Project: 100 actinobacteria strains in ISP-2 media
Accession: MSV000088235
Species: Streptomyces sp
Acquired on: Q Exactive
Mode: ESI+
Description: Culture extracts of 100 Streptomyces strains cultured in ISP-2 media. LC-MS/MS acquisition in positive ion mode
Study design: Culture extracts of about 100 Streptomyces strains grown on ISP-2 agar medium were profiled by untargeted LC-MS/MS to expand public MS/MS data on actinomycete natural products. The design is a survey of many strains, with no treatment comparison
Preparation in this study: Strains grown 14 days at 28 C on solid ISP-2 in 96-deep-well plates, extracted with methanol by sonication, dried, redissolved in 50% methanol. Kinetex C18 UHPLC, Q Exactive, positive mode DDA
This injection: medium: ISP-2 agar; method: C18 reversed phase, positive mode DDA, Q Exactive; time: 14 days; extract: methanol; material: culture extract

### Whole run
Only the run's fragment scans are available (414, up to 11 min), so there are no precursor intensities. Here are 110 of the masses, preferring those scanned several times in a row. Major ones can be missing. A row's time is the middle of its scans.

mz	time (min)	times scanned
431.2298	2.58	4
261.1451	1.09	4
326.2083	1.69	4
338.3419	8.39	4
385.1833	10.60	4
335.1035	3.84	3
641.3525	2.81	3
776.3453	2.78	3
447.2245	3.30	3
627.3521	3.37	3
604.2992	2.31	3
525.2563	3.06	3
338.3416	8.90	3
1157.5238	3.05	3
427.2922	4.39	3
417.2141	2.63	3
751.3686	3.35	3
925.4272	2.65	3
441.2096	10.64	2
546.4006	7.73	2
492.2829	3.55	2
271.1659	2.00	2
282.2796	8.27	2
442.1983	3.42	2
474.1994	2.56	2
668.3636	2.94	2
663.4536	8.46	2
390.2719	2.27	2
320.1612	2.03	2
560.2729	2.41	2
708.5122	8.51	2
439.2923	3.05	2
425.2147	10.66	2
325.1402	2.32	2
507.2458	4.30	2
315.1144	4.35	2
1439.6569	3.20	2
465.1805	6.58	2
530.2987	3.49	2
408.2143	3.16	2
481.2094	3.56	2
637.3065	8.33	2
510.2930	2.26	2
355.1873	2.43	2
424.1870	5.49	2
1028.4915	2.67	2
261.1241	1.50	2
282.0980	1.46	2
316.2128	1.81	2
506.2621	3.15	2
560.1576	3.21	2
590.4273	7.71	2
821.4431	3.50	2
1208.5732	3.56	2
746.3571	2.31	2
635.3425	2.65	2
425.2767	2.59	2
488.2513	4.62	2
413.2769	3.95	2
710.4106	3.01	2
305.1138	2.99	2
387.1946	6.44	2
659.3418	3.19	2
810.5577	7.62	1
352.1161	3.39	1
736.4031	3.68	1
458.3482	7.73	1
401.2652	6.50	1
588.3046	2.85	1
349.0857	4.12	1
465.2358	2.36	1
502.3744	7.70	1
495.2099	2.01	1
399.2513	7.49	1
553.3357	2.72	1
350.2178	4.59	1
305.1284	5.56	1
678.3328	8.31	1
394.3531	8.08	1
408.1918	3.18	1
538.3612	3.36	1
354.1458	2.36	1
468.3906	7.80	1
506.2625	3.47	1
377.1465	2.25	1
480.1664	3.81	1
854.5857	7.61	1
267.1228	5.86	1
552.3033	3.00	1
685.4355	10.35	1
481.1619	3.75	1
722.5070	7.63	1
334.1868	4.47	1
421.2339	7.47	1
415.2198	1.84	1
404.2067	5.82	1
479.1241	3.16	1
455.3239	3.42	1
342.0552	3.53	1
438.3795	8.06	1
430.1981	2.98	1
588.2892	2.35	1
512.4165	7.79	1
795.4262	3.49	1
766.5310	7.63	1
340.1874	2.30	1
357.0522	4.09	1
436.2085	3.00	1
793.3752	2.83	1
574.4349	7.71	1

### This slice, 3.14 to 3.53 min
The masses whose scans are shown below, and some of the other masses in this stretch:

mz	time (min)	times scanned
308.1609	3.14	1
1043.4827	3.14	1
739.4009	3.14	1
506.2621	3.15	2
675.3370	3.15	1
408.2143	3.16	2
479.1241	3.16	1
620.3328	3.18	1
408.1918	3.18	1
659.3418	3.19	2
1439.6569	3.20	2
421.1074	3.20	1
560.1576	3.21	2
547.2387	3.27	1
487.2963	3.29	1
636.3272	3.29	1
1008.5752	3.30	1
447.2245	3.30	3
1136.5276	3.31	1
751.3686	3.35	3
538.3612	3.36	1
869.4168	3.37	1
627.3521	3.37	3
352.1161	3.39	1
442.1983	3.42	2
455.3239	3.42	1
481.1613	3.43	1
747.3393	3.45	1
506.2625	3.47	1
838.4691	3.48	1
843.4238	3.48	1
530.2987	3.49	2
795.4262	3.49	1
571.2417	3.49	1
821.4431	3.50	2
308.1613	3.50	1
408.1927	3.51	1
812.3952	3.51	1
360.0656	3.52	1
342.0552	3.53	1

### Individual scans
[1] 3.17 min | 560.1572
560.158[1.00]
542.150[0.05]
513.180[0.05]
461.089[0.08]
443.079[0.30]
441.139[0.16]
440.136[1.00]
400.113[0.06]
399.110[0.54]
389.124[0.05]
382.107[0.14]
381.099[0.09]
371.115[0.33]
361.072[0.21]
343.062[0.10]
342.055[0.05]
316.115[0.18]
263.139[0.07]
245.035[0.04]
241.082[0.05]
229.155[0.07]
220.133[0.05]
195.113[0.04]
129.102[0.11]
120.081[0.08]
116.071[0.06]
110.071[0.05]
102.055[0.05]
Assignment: Small ions: 129.102 C6H13N2O+, 120.081 C8H10N+, 116.071 C5H10NO2+.

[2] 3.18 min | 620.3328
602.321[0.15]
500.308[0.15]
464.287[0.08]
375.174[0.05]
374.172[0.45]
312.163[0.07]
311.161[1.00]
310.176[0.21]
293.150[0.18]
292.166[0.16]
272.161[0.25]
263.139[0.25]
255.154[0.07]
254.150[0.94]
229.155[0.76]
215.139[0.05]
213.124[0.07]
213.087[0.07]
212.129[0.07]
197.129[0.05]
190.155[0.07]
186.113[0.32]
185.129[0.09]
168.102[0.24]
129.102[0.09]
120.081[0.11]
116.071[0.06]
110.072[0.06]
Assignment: Precursor loses H2O to 602.321. Small ions: 129.102 C6H13N2O+, 120.081 C8H10N+, 116.071 C5H10NO2+. Ranked ion formulas (unconfirmed): C35H46N3O7+, score 0.22.

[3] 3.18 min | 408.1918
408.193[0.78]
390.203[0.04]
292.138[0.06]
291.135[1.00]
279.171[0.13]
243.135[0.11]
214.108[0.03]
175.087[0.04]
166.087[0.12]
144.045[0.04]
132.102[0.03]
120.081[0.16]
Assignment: Likely formula C23H25N3O4 ([M+H]+, ion C23H26N3O4+).
Annotated peaks: 120.081 C8H10N+; 166.087 C9H12NO2+; 243.135 C11H19N2O4+ loss of C12H7N; 291.135 C15H19N2O4+ loss of C8H7N; 408.193 precursor

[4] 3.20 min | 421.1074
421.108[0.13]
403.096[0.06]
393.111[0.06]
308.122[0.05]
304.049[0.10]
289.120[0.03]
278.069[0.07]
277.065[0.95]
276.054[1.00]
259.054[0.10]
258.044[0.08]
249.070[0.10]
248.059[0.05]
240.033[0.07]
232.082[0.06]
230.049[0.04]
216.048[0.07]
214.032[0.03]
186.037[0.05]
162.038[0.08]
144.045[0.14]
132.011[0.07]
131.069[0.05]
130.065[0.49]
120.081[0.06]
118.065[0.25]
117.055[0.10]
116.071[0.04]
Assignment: Likely formula C19H20N2O7S ([M+H]+, ion C19H21N2O7S+).
Annotated peaks: 117.055 C5H9O3+; 118.065 C8H8N+; 120.081 C8H10N+; 130.065 C9H8N+; 132.011 C4H6NO2S+; 144.045 C9H6NO+; 162.038 C9H8NS+; 186.037 C11H8NS+; 216.048 C12H10NOS+; 232.082 C9H14NO6+ loss of C10H7NOS; 240.033 C10H10NO4S+ loss of C9H11NO3; 248.059 C9H14NO5S+ loss of C10H7NO2; 249.070 C12H13N2O2S+ loss of C7H8O5; 258.044 C10H12NO5S+ loss of C9H9NO2; 259.054 C13H11N2O2S+ loss of C6H10O5; 276.054 C10H14NO6S+ loss of C9H7NO; 277.065 C13H13N2O3S+ loss of C6H8O4; 304.049 C11H14NO7S+ loss of C8H7N; 393.111 C18H21N2O6S+ loss of CO; 403.096 C19H19N2O6S+ loss of H2O; 421.108 precursor

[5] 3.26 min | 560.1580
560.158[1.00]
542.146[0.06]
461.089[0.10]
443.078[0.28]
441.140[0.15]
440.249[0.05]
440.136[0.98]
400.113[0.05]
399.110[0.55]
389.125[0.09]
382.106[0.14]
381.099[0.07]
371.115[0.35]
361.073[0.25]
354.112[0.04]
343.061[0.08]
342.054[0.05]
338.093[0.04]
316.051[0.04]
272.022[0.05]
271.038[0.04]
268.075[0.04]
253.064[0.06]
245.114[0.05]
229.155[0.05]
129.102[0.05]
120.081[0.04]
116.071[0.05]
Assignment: Small ions: 129.102 C6H13N2O+, 116.071 C5H10NO2+.

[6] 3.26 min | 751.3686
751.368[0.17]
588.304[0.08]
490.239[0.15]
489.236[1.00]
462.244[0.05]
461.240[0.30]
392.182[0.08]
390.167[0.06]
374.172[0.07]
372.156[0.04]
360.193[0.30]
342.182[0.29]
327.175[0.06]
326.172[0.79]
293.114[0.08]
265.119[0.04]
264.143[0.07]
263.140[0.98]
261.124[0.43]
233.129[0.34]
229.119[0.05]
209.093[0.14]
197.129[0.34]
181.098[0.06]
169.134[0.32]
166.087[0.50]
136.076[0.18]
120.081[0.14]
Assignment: Likely CC(C)C(NC(=O)C1CCCN1C(=O)C(N)Cc1ccc(O)cc1)C(=O)NC(CCC(=O)O)C(=O)N1CCCC1C(=O)NC(Cc1ccccc1)C(=O)O or a close isomer (C38H50N6O10, [M+H]+). Class: Carboxylic acids and derivatives.
Annotated peaks: 120.081 C8H10N+; 136.076 C8H10NO+; 166.087 C9H12NO2+; 169.134 C9H17N2O+; 181.098 C9H13N2O2+; 197.129 C10H17N2O2+; 209.093 C10H13N2O3+; 233.129 C13H17N2O2+; 261.124 C14H17N2O3+; 263.140 C14H19N2O3+; 326.172 C15H24N3O5+; 342.182 C19H24N3O3+; 360.193 C19H26N3O4+; 374.172 C19H24N3O5+; 390.167 C19H24N3O6+; 392.182 C19H26N3O6+; 489.236 C24H33N4O7+; 751.368 precursor

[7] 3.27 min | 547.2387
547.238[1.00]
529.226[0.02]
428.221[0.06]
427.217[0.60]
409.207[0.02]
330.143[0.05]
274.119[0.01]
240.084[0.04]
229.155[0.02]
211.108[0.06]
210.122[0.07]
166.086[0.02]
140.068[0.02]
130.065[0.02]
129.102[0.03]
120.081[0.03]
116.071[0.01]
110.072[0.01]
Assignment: Ranked ion formulas (unconfirmed): C26H35N4O9+, score 0.12.

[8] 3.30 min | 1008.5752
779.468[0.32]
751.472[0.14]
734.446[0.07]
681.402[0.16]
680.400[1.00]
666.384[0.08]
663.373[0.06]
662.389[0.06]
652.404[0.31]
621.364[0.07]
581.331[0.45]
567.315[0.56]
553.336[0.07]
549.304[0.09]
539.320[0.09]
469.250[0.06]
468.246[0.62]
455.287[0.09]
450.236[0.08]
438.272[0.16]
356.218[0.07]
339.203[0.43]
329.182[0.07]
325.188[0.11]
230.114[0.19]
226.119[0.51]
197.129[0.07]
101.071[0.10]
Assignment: Tentatively CCC(C)C(NC(=O)C(CCC(=O)O)NC(=O)C(CC(C)C)NC(=O)C(CCC(N)=O)NC(=O)C1CCCN1C(=O)C(N)C(C)C)C(=O)NC(C(=O)N1CCCC1C(=O)NC(CC(N)=O)C(=O)O)C(C)C or a related isomer (C46H77N11O14, [M+H]+).
Annotated peaks: 101.071 C4H9N2O+; 197.129 C10H17N2O2+; 226.119 C10H16N3O3+
Structure candidates for C46H77N11O14 [M+H]+, most likely first: 0.26 CCC(C)C(NC(=O)C(CCC(=O)O)NC(=O)C(CC(C)C)NC(=O)C(CCC(N)=O)NC(=O)C1CCCN1C(=O)C(N)C(C)C)C(=O)NC(C(=O)N1CCCC1C(=O)NC(CC(N)=O)C(=O)O)C(C)C; 0.74 something else

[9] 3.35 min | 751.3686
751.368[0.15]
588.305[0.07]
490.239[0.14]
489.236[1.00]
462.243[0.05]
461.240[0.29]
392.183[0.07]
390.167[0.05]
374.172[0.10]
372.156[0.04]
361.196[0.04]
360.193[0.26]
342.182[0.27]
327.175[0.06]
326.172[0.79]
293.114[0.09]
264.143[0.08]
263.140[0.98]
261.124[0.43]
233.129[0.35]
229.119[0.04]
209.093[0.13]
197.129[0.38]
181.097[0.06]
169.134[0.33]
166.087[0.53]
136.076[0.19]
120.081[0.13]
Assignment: Likely CC(C)C(NC(=O)C1CCCN1C(=O)C(N)Cc1ccc(O)cc1)C(=O)NC(CCC(=O)O)C(=O)N1CCCC1C(=O)NC(Cc1ccccc1)C(=O)O or a close isomer (C38H50N6O10, [M+H]+). Class: Carboxylic acids and derivatives.
Annotated peaks: 120.081 C8H10N+; 136.076 C8H10NO+; 166.087 C9H12NO2+; 169.134 C9H17N2O+; 181.097 C9H13N2O2+; 197.129 C10H17N2O2+; 209.093 C10H13N2O3+; 233.129 C13H17N2O2+; 261.124 C14H17N2O3+; 263.140 C14H19N2O3+; 326.172 C15H24N3O5+; 342.182 C19H24N3O3+; 360.193 C19H26N3O4+; 372.156 C19H22N3O5+; 374.172 C19H24N3O5+; 489.236 C24H33N4O7+; 751.368 precursor

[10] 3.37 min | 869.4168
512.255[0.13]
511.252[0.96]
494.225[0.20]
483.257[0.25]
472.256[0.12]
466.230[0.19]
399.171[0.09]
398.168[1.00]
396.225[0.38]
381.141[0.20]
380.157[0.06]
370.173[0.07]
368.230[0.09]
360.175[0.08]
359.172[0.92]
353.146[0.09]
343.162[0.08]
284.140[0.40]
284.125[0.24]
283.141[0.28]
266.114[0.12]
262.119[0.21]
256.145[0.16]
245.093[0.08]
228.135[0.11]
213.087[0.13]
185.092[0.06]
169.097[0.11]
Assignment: Likely formula C40H56N10O12 ([M+H]+, ion C40H57N10O12+). Class: Polypeptides.
Annotated peaks: 169.097 C8H13N2O2+; 185.092 C8H13N2O3+; 228.135 C10H18N3O3+; 245.093 C13H13N2O3+; 256.145 C15H18N3O+; 262.119 C13H16N3O3+; 284.140 C16H18N3O2+

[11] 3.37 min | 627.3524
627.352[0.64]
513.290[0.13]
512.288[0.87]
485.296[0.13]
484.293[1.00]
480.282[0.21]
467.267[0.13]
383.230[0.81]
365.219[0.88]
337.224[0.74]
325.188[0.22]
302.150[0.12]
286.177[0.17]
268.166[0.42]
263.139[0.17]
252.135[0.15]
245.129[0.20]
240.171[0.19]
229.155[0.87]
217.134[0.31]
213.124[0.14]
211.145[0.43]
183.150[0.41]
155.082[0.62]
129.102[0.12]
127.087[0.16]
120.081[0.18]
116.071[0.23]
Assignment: Likely formula C32H46N6O7 ([M+H]+, ion C32H47N6O7+). Class: Polypeptides.
Annotated peaks: 116.071 C5H10NO2+; 120.081 C8H10N+; 127.087 C6H11N2O+; 129.102 C6H13N2O+; 155.082 C7H11N2O2+; 183.150 C10H19N2O+; 211.145 C11H19N2O2+; 213.124 C10H17N2O3+; 217.134 C13H17N2O+; 229.155 C11H21N2O3+; 240.171 C12H22N3O2+; 245.129 C14H17N2O2+; 252.135 C12H18N3O3+; 263.139 C14H19N2O3+; 268.166 C13H22N3O3+; 302.150 C16H20N3O3+; 325.188 C15H25N4O4+; 365.219 C18H29N4O4+; 383.230 C18H31N4O5+; 480.282 C23H38N5O6+ loss of C9H9NO; 484.293 C26H38N5O4+ loss of C6H9NO3; 512.288 C27H38N5O5+ loss of C5H9NO2; 627.352 precursor
Structure candidates for C32H46N6O7 [M+H]+, most likely first: 0.07 CCC(C)C(NC(=O)C1CCCN1C(=O)CNC(=O)C1CCCN1C(=O)C(N)Cc1ccccc1)C(=O)N1CCCC1C(=O)O (in silico); 0.05 CC(C)CC(NC(=O)C1CCCN1C(=O)CNC(=O)C1CCCN1C(=O)C(N)Cc1ccccc1)C(=O)N1CCCC1C(=O)O (in silico); 0.88 something else

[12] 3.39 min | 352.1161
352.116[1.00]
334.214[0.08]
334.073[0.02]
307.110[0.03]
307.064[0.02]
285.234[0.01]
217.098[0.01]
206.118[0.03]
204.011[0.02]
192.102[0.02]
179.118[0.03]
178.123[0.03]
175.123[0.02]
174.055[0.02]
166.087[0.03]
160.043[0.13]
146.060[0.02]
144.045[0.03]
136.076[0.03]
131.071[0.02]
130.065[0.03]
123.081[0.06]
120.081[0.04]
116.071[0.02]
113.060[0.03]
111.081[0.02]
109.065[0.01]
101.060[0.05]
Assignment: Tentative composition C20H18NO5+. A better scan would help confirm this.

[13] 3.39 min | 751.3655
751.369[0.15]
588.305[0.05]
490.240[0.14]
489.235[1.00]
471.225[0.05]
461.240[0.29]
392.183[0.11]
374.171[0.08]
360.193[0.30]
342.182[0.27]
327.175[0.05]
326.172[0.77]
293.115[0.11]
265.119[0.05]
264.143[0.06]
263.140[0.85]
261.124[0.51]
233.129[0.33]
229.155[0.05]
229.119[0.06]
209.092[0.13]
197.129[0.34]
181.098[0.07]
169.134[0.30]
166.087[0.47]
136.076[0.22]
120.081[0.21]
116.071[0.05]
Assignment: Likely CC(C)C(NC(=O)C1CCCN1C(=O)C(N)Cc1ccc(O)cc1)C(=O)NC(CCC(=O)O)C(=O)N1CCCC1C(=O)NC(Cc1ccccc1)C(=O)O or a close isomer (C38H50N6O10, [M+H]+). Class: Carboxylic acids and derivatives.
Annotated peaks: 116.071 C5H10NO2+; 120.081 C8H10N+; 136.076 C8H10NO+; 166.087 C9H12NO2+; 169.134 C9H17N2O+; 181.098 C9H13N2O2+; 197.129 C10H17N2O2+; 209.092 C10H13N2O3+; 229.155 C11H21N2O3+; 233.129 C13H17N2O2+; 261.124 C14H17N2O3+; 263.140 C14H19N2O3+; 326.172 C15H24N3O5+; 342.182 C19H24N3O3+; 360.193 C19H26N3O4+; 374.171 C19H24N3O5+; 392.183 C19H26N3O6+; 489.235 C24H33N4O7+; 751.369 precursor

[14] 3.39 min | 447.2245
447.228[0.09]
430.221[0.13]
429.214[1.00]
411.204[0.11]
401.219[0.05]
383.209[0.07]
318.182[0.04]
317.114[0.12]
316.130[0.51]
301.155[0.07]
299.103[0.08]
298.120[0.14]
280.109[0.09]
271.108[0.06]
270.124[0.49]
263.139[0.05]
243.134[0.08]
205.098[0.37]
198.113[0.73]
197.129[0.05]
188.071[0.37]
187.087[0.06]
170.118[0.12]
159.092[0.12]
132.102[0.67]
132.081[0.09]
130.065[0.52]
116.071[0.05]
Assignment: Likely formula C22H30N4O6 ([M+H]+, ion C22H31N4O6+).
Annotated peaks: 116.071 C5H10NO2+; 130.065 C9H8N+; 132.081 C9H10N+; 132.102 C6H14NO2+; 159.092 C10H11N2+; 170.118 C9H16NO2+; 187.087 C11H11N2O+; 188.071 C11H10NO2+; 197.129 C10H17N2O2+; 198.113 C10H16NO3+; 205.098 C11H13N2O2+; 243.134 C11H19N2O4+; 263.139 C14H19N2O3+ loss of C8H12N2O3; 270.124 C15H16N3O2+ loss of C7H15NO4; 271.108 C15H15N2O3+ loss of C7H16N2O3; 298.120 C16H16N3O3+ loss of C6H15NO3; 299.103 C16H15N2O4+ loss of C6H16N2O2; 301.155 C17H21N2O3+ loss of C5H10N2O3; 316.130 C16H18N3O4+ loss of C6H13NO2; 317.114 C16H17N2O5+ loss of C6H14N2O; 318.182 C17H24N3O3+ loss of C5H7NO3; 383.209 C21H27N4O3+ loss of CH2O2 + H2O; 401.219 C21H29N4O4+ loss of CH2O2; 411.204 C22H27N4O4+ loss of 2 H2O; 429.214 C22H29N4O5+ loss of H2O; 447.228 precursor
Structure candidates for C22H30N4O6 [M+H]+, most likely first: 0.12 CC(C)CC(NC(=O)C(Cc1c[nH]c2ccccc12)NC(=O)C(N)CCC(=O)O)C(=O)O; 0.06 CCC(C)C(NC(=O)C(Cc1c[nH]c2ccccc12)NC(=O)C(N)CCC(=O)O)C(=O)O; 0.05 NCCCCCC(=O)NC(CCC(=O)O)C(=O)NC(Cc1c[nH]c2ccccc12)C(=O)O; 0.04 CCC(C)C(NC(=O)C(CCC(=O)O)NC(=O)C(N)Cc1c[nH]c2ccccc12)C(=O)O; 0.03 CC(C)CC(NC(=O)C(Cc1c[nH]c2ccccc12)NC(=O)CCC(N)C(=O)O)C(=O)O (in silico); 0.70 something else

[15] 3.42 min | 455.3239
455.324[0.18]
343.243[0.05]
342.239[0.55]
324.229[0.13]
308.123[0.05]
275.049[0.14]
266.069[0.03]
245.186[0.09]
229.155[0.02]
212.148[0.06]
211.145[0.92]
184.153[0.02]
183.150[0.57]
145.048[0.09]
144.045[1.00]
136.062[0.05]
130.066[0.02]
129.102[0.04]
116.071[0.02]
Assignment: Likely formula C23H42N4O5 ([M+H]+, ion C23H43N4O5+).
Annotated peaks: 129.102 C6H13N2O+; 144.045 C9H6NO+; 183.150 C10H19N2O+; 211.145 C11H19N2O2+; 245.186 C12H25N2O3+; 324.229 C17H30N3O3+ loss of C6H13NO2; 342.239 C17H32N3O4+ loss of C6H11NO; 455.324 precursor

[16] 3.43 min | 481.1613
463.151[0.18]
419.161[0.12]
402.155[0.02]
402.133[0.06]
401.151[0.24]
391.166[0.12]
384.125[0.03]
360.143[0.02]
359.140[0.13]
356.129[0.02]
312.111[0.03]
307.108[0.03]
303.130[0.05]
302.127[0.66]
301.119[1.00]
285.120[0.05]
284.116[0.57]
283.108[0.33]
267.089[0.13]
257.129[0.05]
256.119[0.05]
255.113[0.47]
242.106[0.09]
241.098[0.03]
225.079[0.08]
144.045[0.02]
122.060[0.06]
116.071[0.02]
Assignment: Precursor loses H2O to 463.151. Ranked ion formulas (unconfirmed): C25H25N2O8+, score 0.73. Top candidate: [M+H]+ of C25H24N2O8. If C25H25N2O8+: fragment formulas: 463.151 C25H23N2O7+, 419.161 C24H23N2O5+, 402.133 C24H20NO5+, 401.151 C24H21N2O4+, 391.166 C23H23N2O4+, 359.140 C22H19N2O3+, 301.119 C16H17N2O4+, 283.108 C16H15N2O3+, 257.129 C15H17N2O2+, 255.113 C15H15N2O2+, 122.060 C7H8NO+.

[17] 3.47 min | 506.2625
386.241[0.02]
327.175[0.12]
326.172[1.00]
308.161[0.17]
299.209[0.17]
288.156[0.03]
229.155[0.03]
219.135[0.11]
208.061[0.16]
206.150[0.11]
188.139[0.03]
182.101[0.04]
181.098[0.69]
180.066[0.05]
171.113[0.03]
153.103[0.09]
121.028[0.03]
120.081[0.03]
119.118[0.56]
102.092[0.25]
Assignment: Small ions: 153.103 C8H13N2O+, 119.118 C5H15N2O+, 102.092 C5H12NO+.

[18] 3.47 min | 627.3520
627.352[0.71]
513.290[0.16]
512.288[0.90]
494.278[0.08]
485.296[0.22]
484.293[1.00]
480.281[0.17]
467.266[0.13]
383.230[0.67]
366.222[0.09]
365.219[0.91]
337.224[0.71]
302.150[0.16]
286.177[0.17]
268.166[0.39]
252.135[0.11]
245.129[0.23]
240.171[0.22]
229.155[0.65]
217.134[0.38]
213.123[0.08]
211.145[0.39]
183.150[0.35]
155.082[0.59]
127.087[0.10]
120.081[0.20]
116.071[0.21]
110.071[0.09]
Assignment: Likely formula C32H46N6O7 ([M+H]+, ion C32H47N6O7+). Class: Polypeptides.
Annotated peaks: 110.071 C5H8N3+; 116.071 C5H10NO2+; 120.081 C8H10N+; 127.087 C6H11N2O+; 155.082 C7H11N2O2+; 183.150 C10H19N2O+; 211.145 C11H19N2O2+; 213.123 C10H17N2O3+; 217.134 C13H17N2O+; 229.155 C11H21N2O3+; 240.171 C12H22N3O2+; 245.129 C14H17N2O2+; 252.135 C12H18N3O3+; 268.166 C13H22N3O3+; 286.177 C13H24N3O4+; 302.150 C16H20N3O3+; 337.224 C17H29N4O3+; 365.219 C18H29N4O4+; 383.230 C18H31N4O5+; 467.266 C26H35N4O4+ loss of C6H12N2O3; 480.281 C23H38N5O6+ loss of C9H9NO; 484.293 C26H38N5O4+ loss of C6H9NO3; 494.278 C27H36N5O4+ loss of C5H11NO3; 512.288 C27H38N5O5+ loss of C5H9NO2; 627.352 precursor
Structure candidates for C32H46N6O7 [M+H]+, most likely first: 0.07 CCC(C)C(NC(=O)C1CCCN1C(=O)CNC(=O)C1CCCN1C(=O)C(N)Cc1ccccc1)C(=O)N1CCCC1C(=O)O (in silico); 0.05 CC(C)CC(NC(=O)C1CCCN1C(=O)CNC(=O)C1CCCN1C(=O)C(N)Cc1ccccc1)C(=O)N1CCCC1C(=O)O (in silico); 0.88 something else

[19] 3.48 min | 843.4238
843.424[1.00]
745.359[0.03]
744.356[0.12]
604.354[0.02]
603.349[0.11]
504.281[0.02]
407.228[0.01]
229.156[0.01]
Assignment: Likely formula C38H60N8O12 ([M+Na]+, ion C38H60N8NaO12+). Another ion of the same compound would help confirm this.

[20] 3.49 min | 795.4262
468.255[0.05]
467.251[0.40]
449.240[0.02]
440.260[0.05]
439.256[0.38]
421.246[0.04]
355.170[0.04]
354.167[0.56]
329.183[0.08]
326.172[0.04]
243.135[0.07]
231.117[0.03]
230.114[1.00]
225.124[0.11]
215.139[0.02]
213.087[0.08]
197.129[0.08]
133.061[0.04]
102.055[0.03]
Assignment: Likely formula C36H58N8O12 ([M+H]+, ion C36H59N8O12+).
Annotated peaks: 197.129 C10H17N2O2+; 225.124 C11H17N2O3+
Structure candidates for C36H58N8O12 [M+H]+, most likely first: 0.08 CCC(C)C(NC(=O)C(CCC(=O)O)NC(=O)C(CC(C)C)NC(=O)C1CCC(=O)N1)C(=O)NC(C(=O)N1CCCC1C(=O)NC(CC(N)=O)C(=O)O)C(C)C (in silico); 0.03 CCC(C)C(NC(=O)C1CCC(=O)N1)C(=O)NC(CCC(=O)O)C(=O)NC(C(=O)NC(C(=O)N1CCCC1C(=O)NC(CC(N)=O)C(=O)O)C(C)C)C(C)CC (in silico); 0.89 something else

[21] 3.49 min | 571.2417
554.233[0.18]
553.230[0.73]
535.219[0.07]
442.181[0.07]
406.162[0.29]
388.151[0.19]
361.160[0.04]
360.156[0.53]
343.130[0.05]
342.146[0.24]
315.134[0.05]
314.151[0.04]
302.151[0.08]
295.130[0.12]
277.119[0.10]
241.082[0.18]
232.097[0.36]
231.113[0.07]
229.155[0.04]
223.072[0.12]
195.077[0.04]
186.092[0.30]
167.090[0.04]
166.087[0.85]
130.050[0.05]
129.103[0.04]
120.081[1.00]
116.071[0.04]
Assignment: Likely formula C28H34N4O9 ([M+H]+, ion C28H35N4O9+). Class: Carboxylic acids and derivatives.
Annotated peaks: 120.081 C8H10N+; 129.103 C6H13N2O+; 130.050 C5H8NO3+; 166.087 C9H12NO2+; 186.092 C12H12NO+; 195.077 C9H11N2O3+; 223.072 C10H11N2O4+; 231.113 C13H15N2O2+; 232.097 C13H14NO3+; 241.082 C10H13N2O5+; 277.119 C14H17N2O4+; 295.130 C14H19N2O5+; 314.151 C17H20N3O3+; 315.134 C17H19N2O4+; 342.146 C18H20N3O4+; 343.130 C18H19N2O5+; 360.156 C18H22N3O5+; 388.151 C19H22N3O6+ loss of C9H13NO3; 406.162 C19H24N3O7+ loss of C9H11NO2; 442.181 C19H28N3O9+ loss of C9H7N; 535.219 C28H31N4O7+ loss of 2 H2O; 553.230 C28H33N4O8+ loss of H2O

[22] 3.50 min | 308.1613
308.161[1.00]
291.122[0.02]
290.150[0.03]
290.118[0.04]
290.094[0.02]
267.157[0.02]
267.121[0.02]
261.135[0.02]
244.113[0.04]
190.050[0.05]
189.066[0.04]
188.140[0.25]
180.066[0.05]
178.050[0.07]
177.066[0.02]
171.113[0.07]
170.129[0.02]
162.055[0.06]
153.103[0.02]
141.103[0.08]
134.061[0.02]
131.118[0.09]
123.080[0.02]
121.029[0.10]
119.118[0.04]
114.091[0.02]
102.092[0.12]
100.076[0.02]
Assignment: Tentative composition C15H22N3O4+.
Annotated peaks: 100.076 C5H10NO+; 102.092 C5H12NO+; 114.091 C6H12NO+ loss of C9H10N2O3; 119.118 C5H15N2O+ loss of C10H7NO3; 121.029 C7H5O2+ loss of C8H17N3O2; 123.080 C8H11O+ loss of C7H11N3O3; 131.118 C6H15N2O+ loss of C9H7NO3; 134.061 C8H8NO+ loss of C7H14N2O3; 141.103 C7H13N2O+ loss of C8H9NO3; 153.103 C8H13N2O+ loss of C7H9NO3; 162.055 C9H8NO2+ loss of C6H14N2O2; 170.129 C8H16N3O+ loss of C7H6O3; 171.113 C8H15N2O2+ loss of C7H7NO2; 177.066 C9H9N2O2+ loss of C6H13NO2; 178.050 C9H8NO3+ loss of C6H14N2O; 180.066 C9H10NO3+ loss of C6H12N2O; 188.140 C8H18N3O2+ loss of C7H4O2; 189.066 C10H9N2O2+ loss of C5H13NO2; 190.050 C10H8NO3+ loss of C5H14N2O; 290.150 C15H20N3O3+ loss of H2O; 308.161 precursor

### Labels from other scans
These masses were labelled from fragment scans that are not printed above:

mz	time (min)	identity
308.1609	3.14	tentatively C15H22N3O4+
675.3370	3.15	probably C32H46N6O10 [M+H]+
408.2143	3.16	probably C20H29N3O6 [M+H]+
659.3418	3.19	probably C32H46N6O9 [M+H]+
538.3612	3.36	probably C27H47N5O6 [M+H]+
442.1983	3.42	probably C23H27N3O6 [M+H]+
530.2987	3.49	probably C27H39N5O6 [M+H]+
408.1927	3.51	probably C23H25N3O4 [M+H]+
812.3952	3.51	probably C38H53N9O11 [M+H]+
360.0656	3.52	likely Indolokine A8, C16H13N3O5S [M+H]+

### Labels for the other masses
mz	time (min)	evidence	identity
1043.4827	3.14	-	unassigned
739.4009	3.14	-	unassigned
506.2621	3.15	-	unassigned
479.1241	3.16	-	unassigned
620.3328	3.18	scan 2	unassigned
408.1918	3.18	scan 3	probably C23H25N3O4 [M+H]+
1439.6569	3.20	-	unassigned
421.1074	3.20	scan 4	probably C19H20N2O7S [M+H]+
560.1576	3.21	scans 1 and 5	unassigned
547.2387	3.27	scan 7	unassigned
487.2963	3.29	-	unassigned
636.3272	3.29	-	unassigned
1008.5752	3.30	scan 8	tentatively CCC(C)C(NC(=O)C(CCC(=O)O)NC(=O)C(CC(C)C)NC(=O)C(CCC(N)=O)NC(=O)C1CCCN1C(=O)C(N)C(C)C)C(=O)NC(C(=O)N1CCCC1C(=O)NC(CC(N)=O)C(=O)O)C(C)C or an isomer, C46H77N11O14 [M+H]+
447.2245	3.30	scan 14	probably C22H30N4O6 [M+H]+
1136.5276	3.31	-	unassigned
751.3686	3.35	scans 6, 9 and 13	likely CC(C)C(NC(=O)C1CCCN1C(=O)C(N)Cc1ccc(O)cc1)C(=O)NC(CCC(=O)O)C(=O)N1CCCC1C(=O)NC(Cc1ccccc1)C(=O)O or an isomer, C38H50N6O10 [M+H]+
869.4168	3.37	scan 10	probably C40H56N10O12 [M+H]+
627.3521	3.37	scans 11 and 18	probably C32H46N6O7 [M+H]+
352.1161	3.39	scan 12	tentatively C20H18NO5+
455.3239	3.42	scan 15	probably C23H42N4O5 [M+H]+
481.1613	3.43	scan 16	unassigned
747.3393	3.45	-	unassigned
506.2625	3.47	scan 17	unassigned
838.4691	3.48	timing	probably [M+NH4]+ of the molecule that gives 843.4238 (C38H60N8O12)
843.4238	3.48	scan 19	probably C38H60N8O12 [M+Na]+
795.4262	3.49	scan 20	probably C36H58N8O12 [M+H]+
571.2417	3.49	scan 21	probably C28H34N4O9 [M+H]+
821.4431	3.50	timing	probably [M+H]+ of the molecule that gives 843.4238 (C38H60N8O12)
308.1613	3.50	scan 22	tentatively C15H22N3O4+
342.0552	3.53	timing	probably [M+H-H2O]+ of the molecule that gives 360.0656 (likely Indolokine A8)

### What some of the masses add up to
- At 3.48 min, 3 masses probably come from one molecule, C38H60N8O12: 843.4238 [M+Na]+, 821.4431 [M+H]+ and 838.4691 [M+NH4]+.
- At 3.52 min, 2 masses probably come from one molecule, likely Indolokine A8 (C16H13N3O5S): 360.0656 [M+H]+ and 342.0552 [M+H-H2O]+.